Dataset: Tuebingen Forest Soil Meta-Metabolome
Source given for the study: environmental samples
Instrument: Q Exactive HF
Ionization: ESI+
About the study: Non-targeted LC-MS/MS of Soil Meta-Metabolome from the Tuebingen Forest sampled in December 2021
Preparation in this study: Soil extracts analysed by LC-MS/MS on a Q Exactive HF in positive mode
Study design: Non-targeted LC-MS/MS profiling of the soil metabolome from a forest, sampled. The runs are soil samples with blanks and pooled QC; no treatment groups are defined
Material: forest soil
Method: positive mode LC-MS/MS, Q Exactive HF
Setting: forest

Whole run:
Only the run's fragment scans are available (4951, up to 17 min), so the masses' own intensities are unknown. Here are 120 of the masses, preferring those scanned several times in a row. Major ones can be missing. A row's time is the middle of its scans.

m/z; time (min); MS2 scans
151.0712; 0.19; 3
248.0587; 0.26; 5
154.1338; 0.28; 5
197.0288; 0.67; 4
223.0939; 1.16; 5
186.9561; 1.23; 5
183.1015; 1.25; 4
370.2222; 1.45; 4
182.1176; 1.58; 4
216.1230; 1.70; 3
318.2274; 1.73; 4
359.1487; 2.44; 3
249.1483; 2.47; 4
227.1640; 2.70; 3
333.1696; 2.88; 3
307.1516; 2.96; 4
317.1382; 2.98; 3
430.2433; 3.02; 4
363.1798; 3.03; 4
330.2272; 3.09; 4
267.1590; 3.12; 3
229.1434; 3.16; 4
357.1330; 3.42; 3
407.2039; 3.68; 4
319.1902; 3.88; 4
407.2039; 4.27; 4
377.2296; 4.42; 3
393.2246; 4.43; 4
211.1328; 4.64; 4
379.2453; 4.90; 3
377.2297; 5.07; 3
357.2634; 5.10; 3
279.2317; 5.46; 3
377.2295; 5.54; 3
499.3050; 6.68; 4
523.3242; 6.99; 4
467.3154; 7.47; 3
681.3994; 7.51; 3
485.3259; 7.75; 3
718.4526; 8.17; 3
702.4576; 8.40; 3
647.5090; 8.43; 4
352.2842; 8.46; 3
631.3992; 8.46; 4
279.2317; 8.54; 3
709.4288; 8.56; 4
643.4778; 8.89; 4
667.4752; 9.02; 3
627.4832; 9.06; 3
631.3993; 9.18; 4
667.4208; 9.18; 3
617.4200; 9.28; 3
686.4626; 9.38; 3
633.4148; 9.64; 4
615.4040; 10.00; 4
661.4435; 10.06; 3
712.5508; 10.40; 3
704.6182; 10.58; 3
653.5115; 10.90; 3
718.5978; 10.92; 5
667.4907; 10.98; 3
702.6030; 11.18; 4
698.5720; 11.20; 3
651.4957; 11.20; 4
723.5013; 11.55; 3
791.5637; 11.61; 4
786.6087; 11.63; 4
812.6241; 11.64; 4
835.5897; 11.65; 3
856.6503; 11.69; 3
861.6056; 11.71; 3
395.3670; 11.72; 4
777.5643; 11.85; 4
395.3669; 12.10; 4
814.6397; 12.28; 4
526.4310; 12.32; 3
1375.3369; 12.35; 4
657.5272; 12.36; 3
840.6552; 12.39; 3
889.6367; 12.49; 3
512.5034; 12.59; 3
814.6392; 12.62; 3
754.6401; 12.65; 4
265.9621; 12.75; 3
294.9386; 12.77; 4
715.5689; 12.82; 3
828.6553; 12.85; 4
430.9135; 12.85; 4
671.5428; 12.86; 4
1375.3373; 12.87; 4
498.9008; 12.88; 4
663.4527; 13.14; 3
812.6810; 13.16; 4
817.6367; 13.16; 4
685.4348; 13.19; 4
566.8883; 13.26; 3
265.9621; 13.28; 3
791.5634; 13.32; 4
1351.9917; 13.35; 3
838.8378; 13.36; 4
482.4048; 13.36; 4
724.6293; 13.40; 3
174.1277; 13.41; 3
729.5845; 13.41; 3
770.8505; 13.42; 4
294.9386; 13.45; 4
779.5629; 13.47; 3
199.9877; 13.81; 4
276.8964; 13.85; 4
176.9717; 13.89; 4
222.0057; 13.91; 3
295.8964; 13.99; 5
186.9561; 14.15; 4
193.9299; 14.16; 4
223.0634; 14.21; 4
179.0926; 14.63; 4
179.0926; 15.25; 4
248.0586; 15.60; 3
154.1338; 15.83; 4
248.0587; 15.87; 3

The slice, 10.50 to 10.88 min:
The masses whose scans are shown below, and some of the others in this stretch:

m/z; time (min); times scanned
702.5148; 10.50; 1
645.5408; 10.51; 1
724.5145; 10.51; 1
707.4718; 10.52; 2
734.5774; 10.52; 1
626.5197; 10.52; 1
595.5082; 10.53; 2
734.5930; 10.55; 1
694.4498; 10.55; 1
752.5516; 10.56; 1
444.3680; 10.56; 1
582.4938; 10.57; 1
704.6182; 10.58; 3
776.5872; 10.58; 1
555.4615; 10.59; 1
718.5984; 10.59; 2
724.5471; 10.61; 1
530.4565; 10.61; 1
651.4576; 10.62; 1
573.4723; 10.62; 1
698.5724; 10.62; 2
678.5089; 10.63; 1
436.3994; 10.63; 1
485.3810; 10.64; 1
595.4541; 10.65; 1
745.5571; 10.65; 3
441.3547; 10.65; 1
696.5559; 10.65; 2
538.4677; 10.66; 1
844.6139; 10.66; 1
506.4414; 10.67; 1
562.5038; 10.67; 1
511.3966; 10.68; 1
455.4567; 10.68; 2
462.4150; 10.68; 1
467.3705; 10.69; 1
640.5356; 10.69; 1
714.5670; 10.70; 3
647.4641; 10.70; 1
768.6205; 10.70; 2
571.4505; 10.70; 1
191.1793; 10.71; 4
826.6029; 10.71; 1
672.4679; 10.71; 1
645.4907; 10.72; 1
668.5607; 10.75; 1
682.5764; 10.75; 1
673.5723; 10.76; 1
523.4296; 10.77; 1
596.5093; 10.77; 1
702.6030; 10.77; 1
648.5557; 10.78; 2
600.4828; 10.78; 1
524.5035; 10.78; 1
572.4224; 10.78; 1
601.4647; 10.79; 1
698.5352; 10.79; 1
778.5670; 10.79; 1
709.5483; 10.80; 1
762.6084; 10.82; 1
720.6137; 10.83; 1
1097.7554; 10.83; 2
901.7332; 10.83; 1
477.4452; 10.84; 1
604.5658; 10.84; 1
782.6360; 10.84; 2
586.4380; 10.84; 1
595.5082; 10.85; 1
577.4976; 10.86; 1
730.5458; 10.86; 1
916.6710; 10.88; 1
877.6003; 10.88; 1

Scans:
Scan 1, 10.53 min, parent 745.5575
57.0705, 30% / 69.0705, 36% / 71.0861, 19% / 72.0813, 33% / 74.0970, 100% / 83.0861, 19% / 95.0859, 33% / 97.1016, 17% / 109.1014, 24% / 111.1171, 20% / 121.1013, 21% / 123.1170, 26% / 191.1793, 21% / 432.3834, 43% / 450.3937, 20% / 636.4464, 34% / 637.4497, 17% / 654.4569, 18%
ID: Small ions: 111.1171 C8H15+, 109.1014 C8H13+, 97.1016 C7H13+, 95.0859 C7H11+, 83.0861 C6H11+, 74.0970 C4H12N+, 72.0813 C4H10N+.

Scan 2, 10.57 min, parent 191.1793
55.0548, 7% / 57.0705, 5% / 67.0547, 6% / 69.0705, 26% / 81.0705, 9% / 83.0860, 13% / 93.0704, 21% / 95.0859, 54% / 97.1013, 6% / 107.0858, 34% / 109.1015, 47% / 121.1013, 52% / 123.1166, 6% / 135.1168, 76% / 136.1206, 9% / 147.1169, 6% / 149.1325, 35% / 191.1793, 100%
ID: Composition C14H23+; not identified further. Confidence 1.00.
Peak assignments:
- 55.0548: C4H7+
- 57.0705: C4H9+
- 67.0547: C5H7+
- 69.0705: C5H9+
- 81.0705: C6H9+
- 83.0860: C6H11+
- 93.0704: C7H9+ loss of C7H14
- 95.0859: C7H11+ loss of C7H12
- 97.1013: C7H13+ loss of C7H10
- 107.0858: C8H11+ loss of C6H12
- 109.1015: C8H13+ loss of C6H10
- 149.1325: C11H17+ loss of C3H6
- 191.1793: C14H23+ (precursor)

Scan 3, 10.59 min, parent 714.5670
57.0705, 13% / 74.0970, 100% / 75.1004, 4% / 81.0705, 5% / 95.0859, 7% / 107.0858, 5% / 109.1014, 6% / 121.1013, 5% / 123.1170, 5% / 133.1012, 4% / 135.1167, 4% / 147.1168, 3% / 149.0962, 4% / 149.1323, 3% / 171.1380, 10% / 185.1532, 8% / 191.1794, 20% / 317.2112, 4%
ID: Ion formula probably C44H76NO6+. Confidence 0.60.
Peak assignments:
- 57.0705: C4H9+
- 81.0705: C6H9+
- 95.0859: C7H11+
- 107.0858: C8H11+
- 109.1014: C8H13+
- 171.1380: C10H19O2+
- 185.1532: C11H21O2+
- 191.1794: C14H23+

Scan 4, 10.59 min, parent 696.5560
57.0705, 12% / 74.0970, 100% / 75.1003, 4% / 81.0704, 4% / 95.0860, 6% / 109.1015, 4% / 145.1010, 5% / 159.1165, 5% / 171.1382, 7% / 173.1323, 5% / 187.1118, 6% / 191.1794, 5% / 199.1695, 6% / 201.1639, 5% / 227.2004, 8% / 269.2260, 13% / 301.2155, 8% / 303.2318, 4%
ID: Ranked ion formulas (unconfirmed): C44H74NO5+ 0.80. If C44H74NO5+: fragment formulas: 269.2260 C20H29+, 227.2004 C14H27O2+, 201.1639 C15H21+, 199.1695 C12H23O2+, 191.1794 C14H23+, 187.1118 C13H15O+, 171.1382 C10H19O2+, 109.1015 C8H13+, 95.0860 C7H11+, 81.0704 C6H9+, 57.0705 C4H9+.

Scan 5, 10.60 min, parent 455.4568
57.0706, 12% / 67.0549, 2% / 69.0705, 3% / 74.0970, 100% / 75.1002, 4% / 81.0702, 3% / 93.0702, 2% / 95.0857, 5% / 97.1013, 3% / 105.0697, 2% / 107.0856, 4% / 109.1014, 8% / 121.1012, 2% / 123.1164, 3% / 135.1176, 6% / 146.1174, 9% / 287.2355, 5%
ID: Small ions: 146.1174 C7H16NO2+, 109.1014 C8H13+, 74.0970 C4H12N+. Ranked ion formulas (unconfirmed): C28H59N2O2+ 0.44.

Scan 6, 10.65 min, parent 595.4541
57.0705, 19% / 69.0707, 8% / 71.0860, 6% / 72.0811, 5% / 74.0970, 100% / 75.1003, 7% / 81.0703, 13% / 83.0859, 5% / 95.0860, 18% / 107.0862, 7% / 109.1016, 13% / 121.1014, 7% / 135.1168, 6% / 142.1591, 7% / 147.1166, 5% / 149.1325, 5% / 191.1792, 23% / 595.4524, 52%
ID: Small ions: 149.1325 C11H17+, 142.1591 C9H20N+, 109.1016 C8H13+, 95.0860 C7H11+, 83.0859 C6H11+, 81.0703 C6H9+, 74.0970 C4H12N+, 71.0860 C5H11+.

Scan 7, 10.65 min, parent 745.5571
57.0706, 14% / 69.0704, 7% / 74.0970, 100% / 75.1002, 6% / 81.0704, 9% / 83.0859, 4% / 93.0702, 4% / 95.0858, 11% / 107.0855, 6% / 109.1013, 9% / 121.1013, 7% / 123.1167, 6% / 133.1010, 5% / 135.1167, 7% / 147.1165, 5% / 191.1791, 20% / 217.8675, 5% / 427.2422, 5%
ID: Small ions: 109.1013 C8H13+, 107.0855 C8H11+, 95.0858 C7H11+, 81.0704 C6H9+, 69.0704 C5H9+.

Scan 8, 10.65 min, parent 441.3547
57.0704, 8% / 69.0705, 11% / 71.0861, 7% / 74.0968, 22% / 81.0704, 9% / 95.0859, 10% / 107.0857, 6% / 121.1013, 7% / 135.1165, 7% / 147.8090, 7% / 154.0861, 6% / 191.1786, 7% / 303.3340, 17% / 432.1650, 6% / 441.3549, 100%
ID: Ion formula probably C24H50NaO5+. Another ion of the same compound would help confirm this. Confidence 0.76.
Peak assignments:
- 57.0704: C4H9+
- 69.0705: C5H9+
- 71.0861: C5H11+
- 81.0704: C6H9+
- 95.0859: C7H11+
- 107.0857: C8H11+
- 441.3549: C24H50NaO5+ (precursor)

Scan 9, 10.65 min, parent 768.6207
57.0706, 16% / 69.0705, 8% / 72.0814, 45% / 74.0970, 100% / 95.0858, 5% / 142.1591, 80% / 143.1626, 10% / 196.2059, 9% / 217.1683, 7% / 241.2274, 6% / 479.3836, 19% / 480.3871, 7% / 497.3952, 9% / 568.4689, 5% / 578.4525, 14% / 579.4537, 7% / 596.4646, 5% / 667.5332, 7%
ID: Small ions: 142.1591 C9H20N+, 95.0858 C7H11+.

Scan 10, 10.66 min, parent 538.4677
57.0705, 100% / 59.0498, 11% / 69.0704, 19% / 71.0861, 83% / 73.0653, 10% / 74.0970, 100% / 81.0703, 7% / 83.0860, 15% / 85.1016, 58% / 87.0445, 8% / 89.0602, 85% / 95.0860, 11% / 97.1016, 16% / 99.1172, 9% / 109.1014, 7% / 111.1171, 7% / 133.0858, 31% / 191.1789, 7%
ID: Composition C29H64NO7+; not identified further. Confidence 0.99. Class: Organooxygen compounds.
Peak assignments:
- 57.0705: C4H9+
- 59.0498: C3H7O+
- 69.0704: C5H9+
- 71.0861: C5H11+
- 73.0653: C4H9O+
- 81.0703: C6H9+
- 83.0860: C6H11+
- 85.1016: C6H13+
- 87.0445: C4H7O2+
- 95.0860: C7H11+
- 97.1016: C7H13+
- 99.1172: C7H15+
- 109.1014: C8H13+
- 111.1171: C8H15+
- 191.1789: C14H23+

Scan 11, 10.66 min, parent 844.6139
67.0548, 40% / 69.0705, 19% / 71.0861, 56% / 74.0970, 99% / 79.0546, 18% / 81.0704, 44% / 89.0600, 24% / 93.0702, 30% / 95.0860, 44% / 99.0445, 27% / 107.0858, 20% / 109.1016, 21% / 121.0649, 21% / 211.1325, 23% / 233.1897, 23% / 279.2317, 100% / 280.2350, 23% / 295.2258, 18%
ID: Small ions: 121.0649 C8H9O+, 109.1016 C8H13+, 107.0858 C8H11+, 99.0445 C5H7O2+, 95.0860 C7H11+, 93.0702 C7H9+, 89.0600 C4H9O2+, 81.0704 C6H9+, 79.0546 C6H7+, 74.0970 C4H12N+.

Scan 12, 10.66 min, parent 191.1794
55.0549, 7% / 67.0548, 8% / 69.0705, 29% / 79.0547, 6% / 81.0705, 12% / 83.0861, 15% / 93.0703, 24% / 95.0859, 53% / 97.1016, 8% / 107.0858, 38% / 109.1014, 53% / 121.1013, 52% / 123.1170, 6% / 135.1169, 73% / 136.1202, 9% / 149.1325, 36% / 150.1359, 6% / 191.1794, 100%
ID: Composition C14H23+; not identified further. Confidence 1.00.
Peak assignments:
- 55.0549: C4H7+
- 67.0548: C5H7+
- 69.0705: C5H9+
- 79.0547: C6H7+
- 81.0705: C6H9+
- 83.0861: C6H11+
- 93.0703: C7H9+ loss of C7H14
- 95.0859: C7H11+ loss of C7H12
- 97.1016: C7H13+ loss of C7H10
- 107.0858: C8H11+ loss of C6H12
- 109.1014: C8H13+ loss of C6H10
- 149.1325: C11H17+ loss of C3H6
- 191.1794: C14H23+ (precursor)

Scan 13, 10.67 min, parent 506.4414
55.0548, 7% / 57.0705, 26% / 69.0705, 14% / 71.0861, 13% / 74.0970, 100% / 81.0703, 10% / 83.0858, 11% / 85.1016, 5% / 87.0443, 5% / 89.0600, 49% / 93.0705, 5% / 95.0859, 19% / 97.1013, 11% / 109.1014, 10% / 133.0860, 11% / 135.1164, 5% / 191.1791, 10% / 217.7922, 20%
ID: Ion formula probably C28H60NO6+. Confidence 0.84.
Peak assignments:
- 55.0548: C4H7+
- 57.0705: C4H9+
- 69.0705: C5H9+
- 71.0861: C5H11+
- 81.0703: C6H9+
- 83.0858: C6H11+
- 85.1016: C6H13+
- 87.0443: C4H7O2+
- 93.0705: C7H9+
- 95.0859: C7H11+
- 97.1013: C7H13+
- 109.1014: C8H13+
- 191.1791: C14H23+

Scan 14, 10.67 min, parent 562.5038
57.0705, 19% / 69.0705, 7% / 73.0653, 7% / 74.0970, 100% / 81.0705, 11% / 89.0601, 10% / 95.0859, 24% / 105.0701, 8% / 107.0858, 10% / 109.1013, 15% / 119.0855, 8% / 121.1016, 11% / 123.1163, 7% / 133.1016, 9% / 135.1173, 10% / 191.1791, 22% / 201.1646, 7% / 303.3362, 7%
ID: Small ions: 119.0855 C9H11+, 109.1013 C8H13+, 107.0858 C8H11+, 105.0701 C8H9+, 95.0859 C7H11+, 89.0601 C4H9O2+, 73.0653 C4H9O+.

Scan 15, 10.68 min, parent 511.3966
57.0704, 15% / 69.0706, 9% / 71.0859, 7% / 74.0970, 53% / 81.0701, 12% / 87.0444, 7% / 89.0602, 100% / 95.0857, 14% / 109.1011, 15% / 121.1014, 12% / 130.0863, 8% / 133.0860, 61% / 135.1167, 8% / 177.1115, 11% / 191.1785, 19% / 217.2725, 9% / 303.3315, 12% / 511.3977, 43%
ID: Ion formula probably C33H52NO3+. The selected precursor is its M+1 isotope peak. Confidence 0.59.

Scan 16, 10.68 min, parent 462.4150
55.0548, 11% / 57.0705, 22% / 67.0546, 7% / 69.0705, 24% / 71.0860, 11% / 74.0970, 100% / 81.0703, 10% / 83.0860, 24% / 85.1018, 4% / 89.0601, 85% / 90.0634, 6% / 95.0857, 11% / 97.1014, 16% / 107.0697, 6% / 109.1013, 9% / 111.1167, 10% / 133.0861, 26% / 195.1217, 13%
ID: Composition C26H56NO5+; not identified further. Confidence 0.95.
Peak assignments:
- 55.0548: C4H7+
- 57.0705: C4H9+
- 67.0546: C5H7+
- 69.0705: C5H9+
- 71.0860: C5H11+
- 81.0703: C6H9+
- 83.0860: C6H11+
- 85.1018: C6H13+
- 95.0857: C7H11+
- 97.1014: C7H13+
- 107.0697: C4H11O3+
- 109.1013: C8H13+
- 111.1167: C8H15+

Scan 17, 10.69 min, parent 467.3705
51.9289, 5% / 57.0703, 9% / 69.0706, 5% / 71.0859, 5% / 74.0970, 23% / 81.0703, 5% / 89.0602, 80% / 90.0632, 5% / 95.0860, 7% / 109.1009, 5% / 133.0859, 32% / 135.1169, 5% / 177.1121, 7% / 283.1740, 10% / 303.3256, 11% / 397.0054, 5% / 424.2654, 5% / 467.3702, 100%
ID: [M+Na]+ of C26H52O5; a weak lead is 2-[2-[2-(2-octadec-9-enoxyethoxy)ethoxy]ethoxy]ethanol, CCCCCCCCC=CCCCCCCCCOCCOCCOCCOCCO or something close to it. Another ion of the same compound would help confirm this. Confidence 0.51.
Peak assignments:
- 57.0703: C4H9+
- 69.0706: C5H9+
- 71.0859: C5H11+
- 81.0703: C6H9+
- 95.0860: C7H11+
- 109.1009: C8H13+
- 467.3702: C26H52NaO5+ (precursor)

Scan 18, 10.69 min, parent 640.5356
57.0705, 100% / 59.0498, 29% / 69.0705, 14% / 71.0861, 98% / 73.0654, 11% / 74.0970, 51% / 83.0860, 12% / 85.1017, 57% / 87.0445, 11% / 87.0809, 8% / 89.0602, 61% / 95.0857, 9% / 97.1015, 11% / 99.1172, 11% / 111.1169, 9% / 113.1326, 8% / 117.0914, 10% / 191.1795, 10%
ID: Composition C34H74NO9+; not identified further. Confidence 0.98. Class: Organooxygen compounds.
Peak assignments:
- 57.0705: C4H9+
- 59.0498: C3H7O+
- 69.0705: C5H9+
- 71.0861: C5H11+
- 73.0654: C4H9O+
- 83.0860: C6H11+
- 85.1017: C6H13+
- 87.0445: C4H7O2+
- 87.0809: C5H11O+
- 95.0857: C7H11+
- 97.1015: C7H13+
- 99.1172: C7H15+
- 111.1169: C8H15+
- 113.1326: C8H17+
- 117.0914: C6H13O2+
- 191.1795: C14H23+

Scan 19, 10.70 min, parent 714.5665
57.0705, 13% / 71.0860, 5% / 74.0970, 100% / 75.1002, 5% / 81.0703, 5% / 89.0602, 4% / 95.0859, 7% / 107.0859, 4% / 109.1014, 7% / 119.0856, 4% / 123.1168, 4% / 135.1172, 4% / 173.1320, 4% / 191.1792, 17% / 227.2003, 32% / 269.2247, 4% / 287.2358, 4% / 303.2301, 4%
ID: Ion formula probably C44H76NO6+. Confidence 0.60.
Peak assignments:
- 57.0705: C4H9+
- 71.0860: C5H11+
- 81.0703: C6H9+
- 95.0859: C7H11+
- 107.0859: C8H11+
- 109.1014: C8H13+
- 191.1792: C14H23+
- 227.2003: C14H27O2+

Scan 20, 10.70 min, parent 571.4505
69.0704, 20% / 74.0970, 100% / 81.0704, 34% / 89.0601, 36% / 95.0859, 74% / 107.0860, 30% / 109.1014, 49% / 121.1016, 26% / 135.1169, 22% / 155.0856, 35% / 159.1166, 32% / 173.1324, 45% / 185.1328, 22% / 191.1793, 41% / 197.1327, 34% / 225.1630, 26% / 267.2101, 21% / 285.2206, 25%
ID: Ion formula probably C40H59O2+. Confidence 0.79.
Peak assignments:
- 69.0704: C5H9+
- 81.0704: C6H9+
- 95.0859: C7H11+
- 107.0860: C8H11+
- 109.1014: C8H13+
- 155.0856: C12H11+
- 185.1328: C14H17+
- 191.1793: C14H23+
- 197.1327: C15H17+

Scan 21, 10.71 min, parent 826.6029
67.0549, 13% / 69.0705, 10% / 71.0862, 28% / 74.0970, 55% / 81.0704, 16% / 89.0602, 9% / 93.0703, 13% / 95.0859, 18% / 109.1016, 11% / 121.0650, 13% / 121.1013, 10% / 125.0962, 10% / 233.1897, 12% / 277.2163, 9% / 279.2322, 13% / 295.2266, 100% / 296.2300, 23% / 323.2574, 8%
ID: Small ions: 125.0962 C8H13O+, 121.0650 C8H9O+, 109.1016 C8H13+, 95.0859 C7H11+, 93.0703 C7H9+, 89.0602 C4H9O2+, 81.0704 C6H9+.

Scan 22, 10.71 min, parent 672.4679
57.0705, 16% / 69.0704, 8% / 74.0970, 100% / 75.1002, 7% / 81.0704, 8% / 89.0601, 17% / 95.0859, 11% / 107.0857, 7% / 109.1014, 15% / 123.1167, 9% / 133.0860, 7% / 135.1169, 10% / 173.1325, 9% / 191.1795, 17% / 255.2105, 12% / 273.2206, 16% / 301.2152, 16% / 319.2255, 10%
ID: Small ions: 109.1014 C8H13+, 107.0857 C8H11+, 95.0859 C7H11+, 89.0601 C4H9O2+, 81.0704 C6H9+, 74.0970 C4H12N+, 69.0704 C5H9+.

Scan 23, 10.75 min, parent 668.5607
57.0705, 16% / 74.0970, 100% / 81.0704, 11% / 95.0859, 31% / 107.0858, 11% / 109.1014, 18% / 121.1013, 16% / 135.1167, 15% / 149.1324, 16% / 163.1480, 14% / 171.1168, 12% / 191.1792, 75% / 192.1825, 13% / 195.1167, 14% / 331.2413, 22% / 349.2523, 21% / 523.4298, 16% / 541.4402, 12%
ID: Small ions: 163.1480 C12H19+, 149.1324 C11H17+, 109.1014 C8H13+, 107.0858 C8H11+, 95.0859 C7H11+, 81.0704 C6H9+, 74.0970 C4H12N+.

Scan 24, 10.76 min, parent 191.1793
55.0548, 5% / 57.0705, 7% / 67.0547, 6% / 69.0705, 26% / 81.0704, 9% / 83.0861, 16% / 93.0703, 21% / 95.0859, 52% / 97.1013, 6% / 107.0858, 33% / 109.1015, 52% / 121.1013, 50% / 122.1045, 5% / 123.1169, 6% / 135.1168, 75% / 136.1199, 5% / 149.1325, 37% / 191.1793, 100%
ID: Composition C14H23+; not identified further. Confidence 1.00.
Peak assignments:
- 55.0548: C4H7+
- 57.0705: C4H9+
- 67.0547: C5H7+
- 69.0705: C5H9+
- 81.0704: C6H9+
- 83.0861: C6H11+
- 93.0703: C7H9+ loss of C7H14
- 95.0859: C7H11+ loss of C7H12
- 97.1013: C7H13+ loss of C7H10
- 107.0858: C8H11+ loss of C6H12
- 109.1015: C8H13+ loss of C6H10
- 149.1325: C11H17+ loss of C3H6
- 191.1793: C14H23+ (precursor)

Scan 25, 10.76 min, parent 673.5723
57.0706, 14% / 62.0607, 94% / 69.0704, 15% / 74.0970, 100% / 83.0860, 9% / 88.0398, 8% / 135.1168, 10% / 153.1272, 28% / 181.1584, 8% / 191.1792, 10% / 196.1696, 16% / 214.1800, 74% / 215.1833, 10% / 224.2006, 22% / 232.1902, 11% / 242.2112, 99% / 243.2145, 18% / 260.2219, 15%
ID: Small ions: 153.1272 C10H17O+, 88.0398 C3H6NO2+, 83.0860 C6H11+, 74.0970 C4H12N+, 69.0704 C5H9+.

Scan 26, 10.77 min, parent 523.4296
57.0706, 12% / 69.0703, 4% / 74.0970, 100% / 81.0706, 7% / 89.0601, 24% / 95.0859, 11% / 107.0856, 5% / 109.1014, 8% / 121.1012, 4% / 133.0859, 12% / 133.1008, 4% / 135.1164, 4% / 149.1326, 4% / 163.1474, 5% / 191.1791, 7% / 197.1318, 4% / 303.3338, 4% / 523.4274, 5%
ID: Small ions: 109.1014 C8H13+, 107.0856 C8H11+, 95.0859 C7H11+, 89.0601 C4H9O2+.

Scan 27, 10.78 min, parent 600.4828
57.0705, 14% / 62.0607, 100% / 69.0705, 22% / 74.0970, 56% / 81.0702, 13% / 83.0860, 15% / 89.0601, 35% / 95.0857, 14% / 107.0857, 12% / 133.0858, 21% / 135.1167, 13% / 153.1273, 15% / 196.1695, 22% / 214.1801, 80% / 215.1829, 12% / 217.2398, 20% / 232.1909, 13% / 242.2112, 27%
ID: Small ions: 153.1273 C10H17O+, 107.0857 C8H11+, 95.0857 C7H11+, 89.0601 C4H9O2+, 83.0860 C6H11+, 81.0702 C6H9+.

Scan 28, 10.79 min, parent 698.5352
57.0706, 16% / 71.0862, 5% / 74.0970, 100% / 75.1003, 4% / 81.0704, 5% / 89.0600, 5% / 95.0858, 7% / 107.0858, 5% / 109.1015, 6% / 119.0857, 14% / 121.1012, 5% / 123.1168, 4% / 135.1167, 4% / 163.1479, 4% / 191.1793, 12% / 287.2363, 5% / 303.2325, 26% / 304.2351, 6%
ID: Small ions: 119.0857 C9H11+, 109.1015 C8H13+, 95.0858 C7H11+.

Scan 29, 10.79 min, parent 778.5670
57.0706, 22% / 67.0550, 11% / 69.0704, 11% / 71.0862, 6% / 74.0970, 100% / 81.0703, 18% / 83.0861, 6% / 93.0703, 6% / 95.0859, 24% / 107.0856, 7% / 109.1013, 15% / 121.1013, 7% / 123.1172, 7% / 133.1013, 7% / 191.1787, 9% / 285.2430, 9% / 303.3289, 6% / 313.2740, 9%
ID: Small ions: 109.1013 C8H13+, 107.0856 C8H11+, 95.0859 C7H11+, 93.0703 C7H9+, 83.0861 C6H11+, 81.0703 C6H9+, 74.0970 C4H12N+.

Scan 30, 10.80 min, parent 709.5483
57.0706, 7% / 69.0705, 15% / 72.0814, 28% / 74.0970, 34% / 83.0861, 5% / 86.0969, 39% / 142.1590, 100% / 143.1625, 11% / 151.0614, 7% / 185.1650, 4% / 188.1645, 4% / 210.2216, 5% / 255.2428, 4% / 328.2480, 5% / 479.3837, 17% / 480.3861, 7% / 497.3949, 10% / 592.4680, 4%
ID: Small ions: 151.0614 C6H7N4O+, 142.1590 C9H20N+, 86.0969 C5H12N+.

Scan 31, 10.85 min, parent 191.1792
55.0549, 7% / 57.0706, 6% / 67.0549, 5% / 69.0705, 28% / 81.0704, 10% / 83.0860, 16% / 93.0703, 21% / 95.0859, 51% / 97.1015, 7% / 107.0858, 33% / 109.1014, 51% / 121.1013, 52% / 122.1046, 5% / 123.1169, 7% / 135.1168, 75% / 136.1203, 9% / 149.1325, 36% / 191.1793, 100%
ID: Composition C14H23+; not identified further. Confidence 1.00.
Peak assignments:
- 55.0549: C4H7+
- 57.0706: C4H9+
- 67.0549: C5H7+
- 69.0705: C5H9+
- 81.0704: C6H9+
- 83.0860: C6H11+
- 93.0703: C7H9+ loss of C7H14
- 95.0859: C7H11+ loss of C7H12
- 97.1015: C7H13+ loss of C7H10
- 107.0858: C8H11+ loss of C6H12
- 109.1014: C8H13+ loss of C6H10
- 149.1325: C11H17+ loss of C3H6
- 191.1793: C14H23+ (precursor)

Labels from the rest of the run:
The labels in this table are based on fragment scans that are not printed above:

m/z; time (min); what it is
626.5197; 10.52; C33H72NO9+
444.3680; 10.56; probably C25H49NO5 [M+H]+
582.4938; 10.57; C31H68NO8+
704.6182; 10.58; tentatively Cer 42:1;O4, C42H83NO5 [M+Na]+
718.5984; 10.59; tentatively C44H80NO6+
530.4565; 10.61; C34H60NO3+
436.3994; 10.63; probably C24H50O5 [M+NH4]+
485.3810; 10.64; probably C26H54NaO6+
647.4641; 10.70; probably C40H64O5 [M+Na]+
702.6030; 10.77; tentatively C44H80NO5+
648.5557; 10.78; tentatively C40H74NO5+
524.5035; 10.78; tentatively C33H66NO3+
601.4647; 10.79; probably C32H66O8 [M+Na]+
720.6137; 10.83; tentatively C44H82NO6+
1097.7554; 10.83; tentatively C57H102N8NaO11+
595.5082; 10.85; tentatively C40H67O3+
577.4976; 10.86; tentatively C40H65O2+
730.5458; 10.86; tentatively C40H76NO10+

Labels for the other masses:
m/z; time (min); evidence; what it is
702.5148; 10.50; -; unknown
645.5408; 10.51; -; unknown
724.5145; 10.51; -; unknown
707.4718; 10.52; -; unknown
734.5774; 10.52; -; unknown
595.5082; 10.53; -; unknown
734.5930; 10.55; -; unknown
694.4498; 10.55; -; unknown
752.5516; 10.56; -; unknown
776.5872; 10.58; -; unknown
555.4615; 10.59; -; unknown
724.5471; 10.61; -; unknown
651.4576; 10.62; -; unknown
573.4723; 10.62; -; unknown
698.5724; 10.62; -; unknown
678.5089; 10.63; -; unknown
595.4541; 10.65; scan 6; unknown
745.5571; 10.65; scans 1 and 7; unknown
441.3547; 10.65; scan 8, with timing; probably [M+Na]+ of the molecule that gives 436.3994 (C24H50O5)
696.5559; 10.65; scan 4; unknown
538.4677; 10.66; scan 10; C29H64NO7+
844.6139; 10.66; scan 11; unknown
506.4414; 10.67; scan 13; tentatively C28H60NO6+
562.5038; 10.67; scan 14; unknown
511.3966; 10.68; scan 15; perhaps an isotope peak of C33H52NO3+
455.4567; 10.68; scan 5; unknown
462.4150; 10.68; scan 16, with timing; probably [M+NH4]+ of the molecule that gives 467.3705 (C26H52O5), usually a lab contaminant
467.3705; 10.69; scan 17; tentatively 2-[2-[2-(2-octadec-9-enoxyethoxy)ethoxy]ethoxy]ethanol or an isomer, C26H52O5 [M+Na]+, usually a lab contaminant
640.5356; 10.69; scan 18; C34H74NO9+
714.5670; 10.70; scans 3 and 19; tentatively C44H76NO6+
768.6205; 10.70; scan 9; unknown
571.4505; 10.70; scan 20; tentatively C40H59O2+
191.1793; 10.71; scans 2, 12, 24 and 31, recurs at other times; C14H23+ (perhaps background, or a peak's tail)
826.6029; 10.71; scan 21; unknown
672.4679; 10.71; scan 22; unknown
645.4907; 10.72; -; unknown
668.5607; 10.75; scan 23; unknown
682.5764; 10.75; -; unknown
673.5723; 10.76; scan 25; unknown
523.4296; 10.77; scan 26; unknown
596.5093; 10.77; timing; probably [M+NH4]+ of the molecule that gives 601.4647 (C32H66O8)
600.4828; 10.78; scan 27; unknown
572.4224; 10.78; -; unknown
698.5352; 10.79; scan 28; unknown
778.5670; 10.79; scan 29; unknown
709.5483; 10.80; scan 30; unknown
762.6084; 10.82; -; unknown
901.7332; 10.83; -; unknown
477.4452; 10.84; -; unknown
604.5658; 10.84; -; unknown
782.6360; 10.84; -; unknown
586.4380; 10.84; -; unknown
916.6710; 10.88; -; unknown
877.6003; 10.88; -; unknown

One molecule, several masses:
- At 10.63 min, 2 masses probably come from one molecule, C24H50O5: 436.3994 [M+NH4]+ and 441.3547 [M+Na]+.
- At 10.69 min, 2 masses probably come from one molecule, tentatively 2-[2-[2-(2-octadec-9-enoxyethoxy)ethoxy]ethoxy]ethanol or an isomer (C26H52O5), usually a lab contaminant: 467.3705 [M+Na]+ and 462.4150 [M+NH4]+.
- At 10.79 min, 2 masses probably come from one molecule, C32H66O8: 601.4647 [M+Na]+ and 596.5093 [M+NH4]+.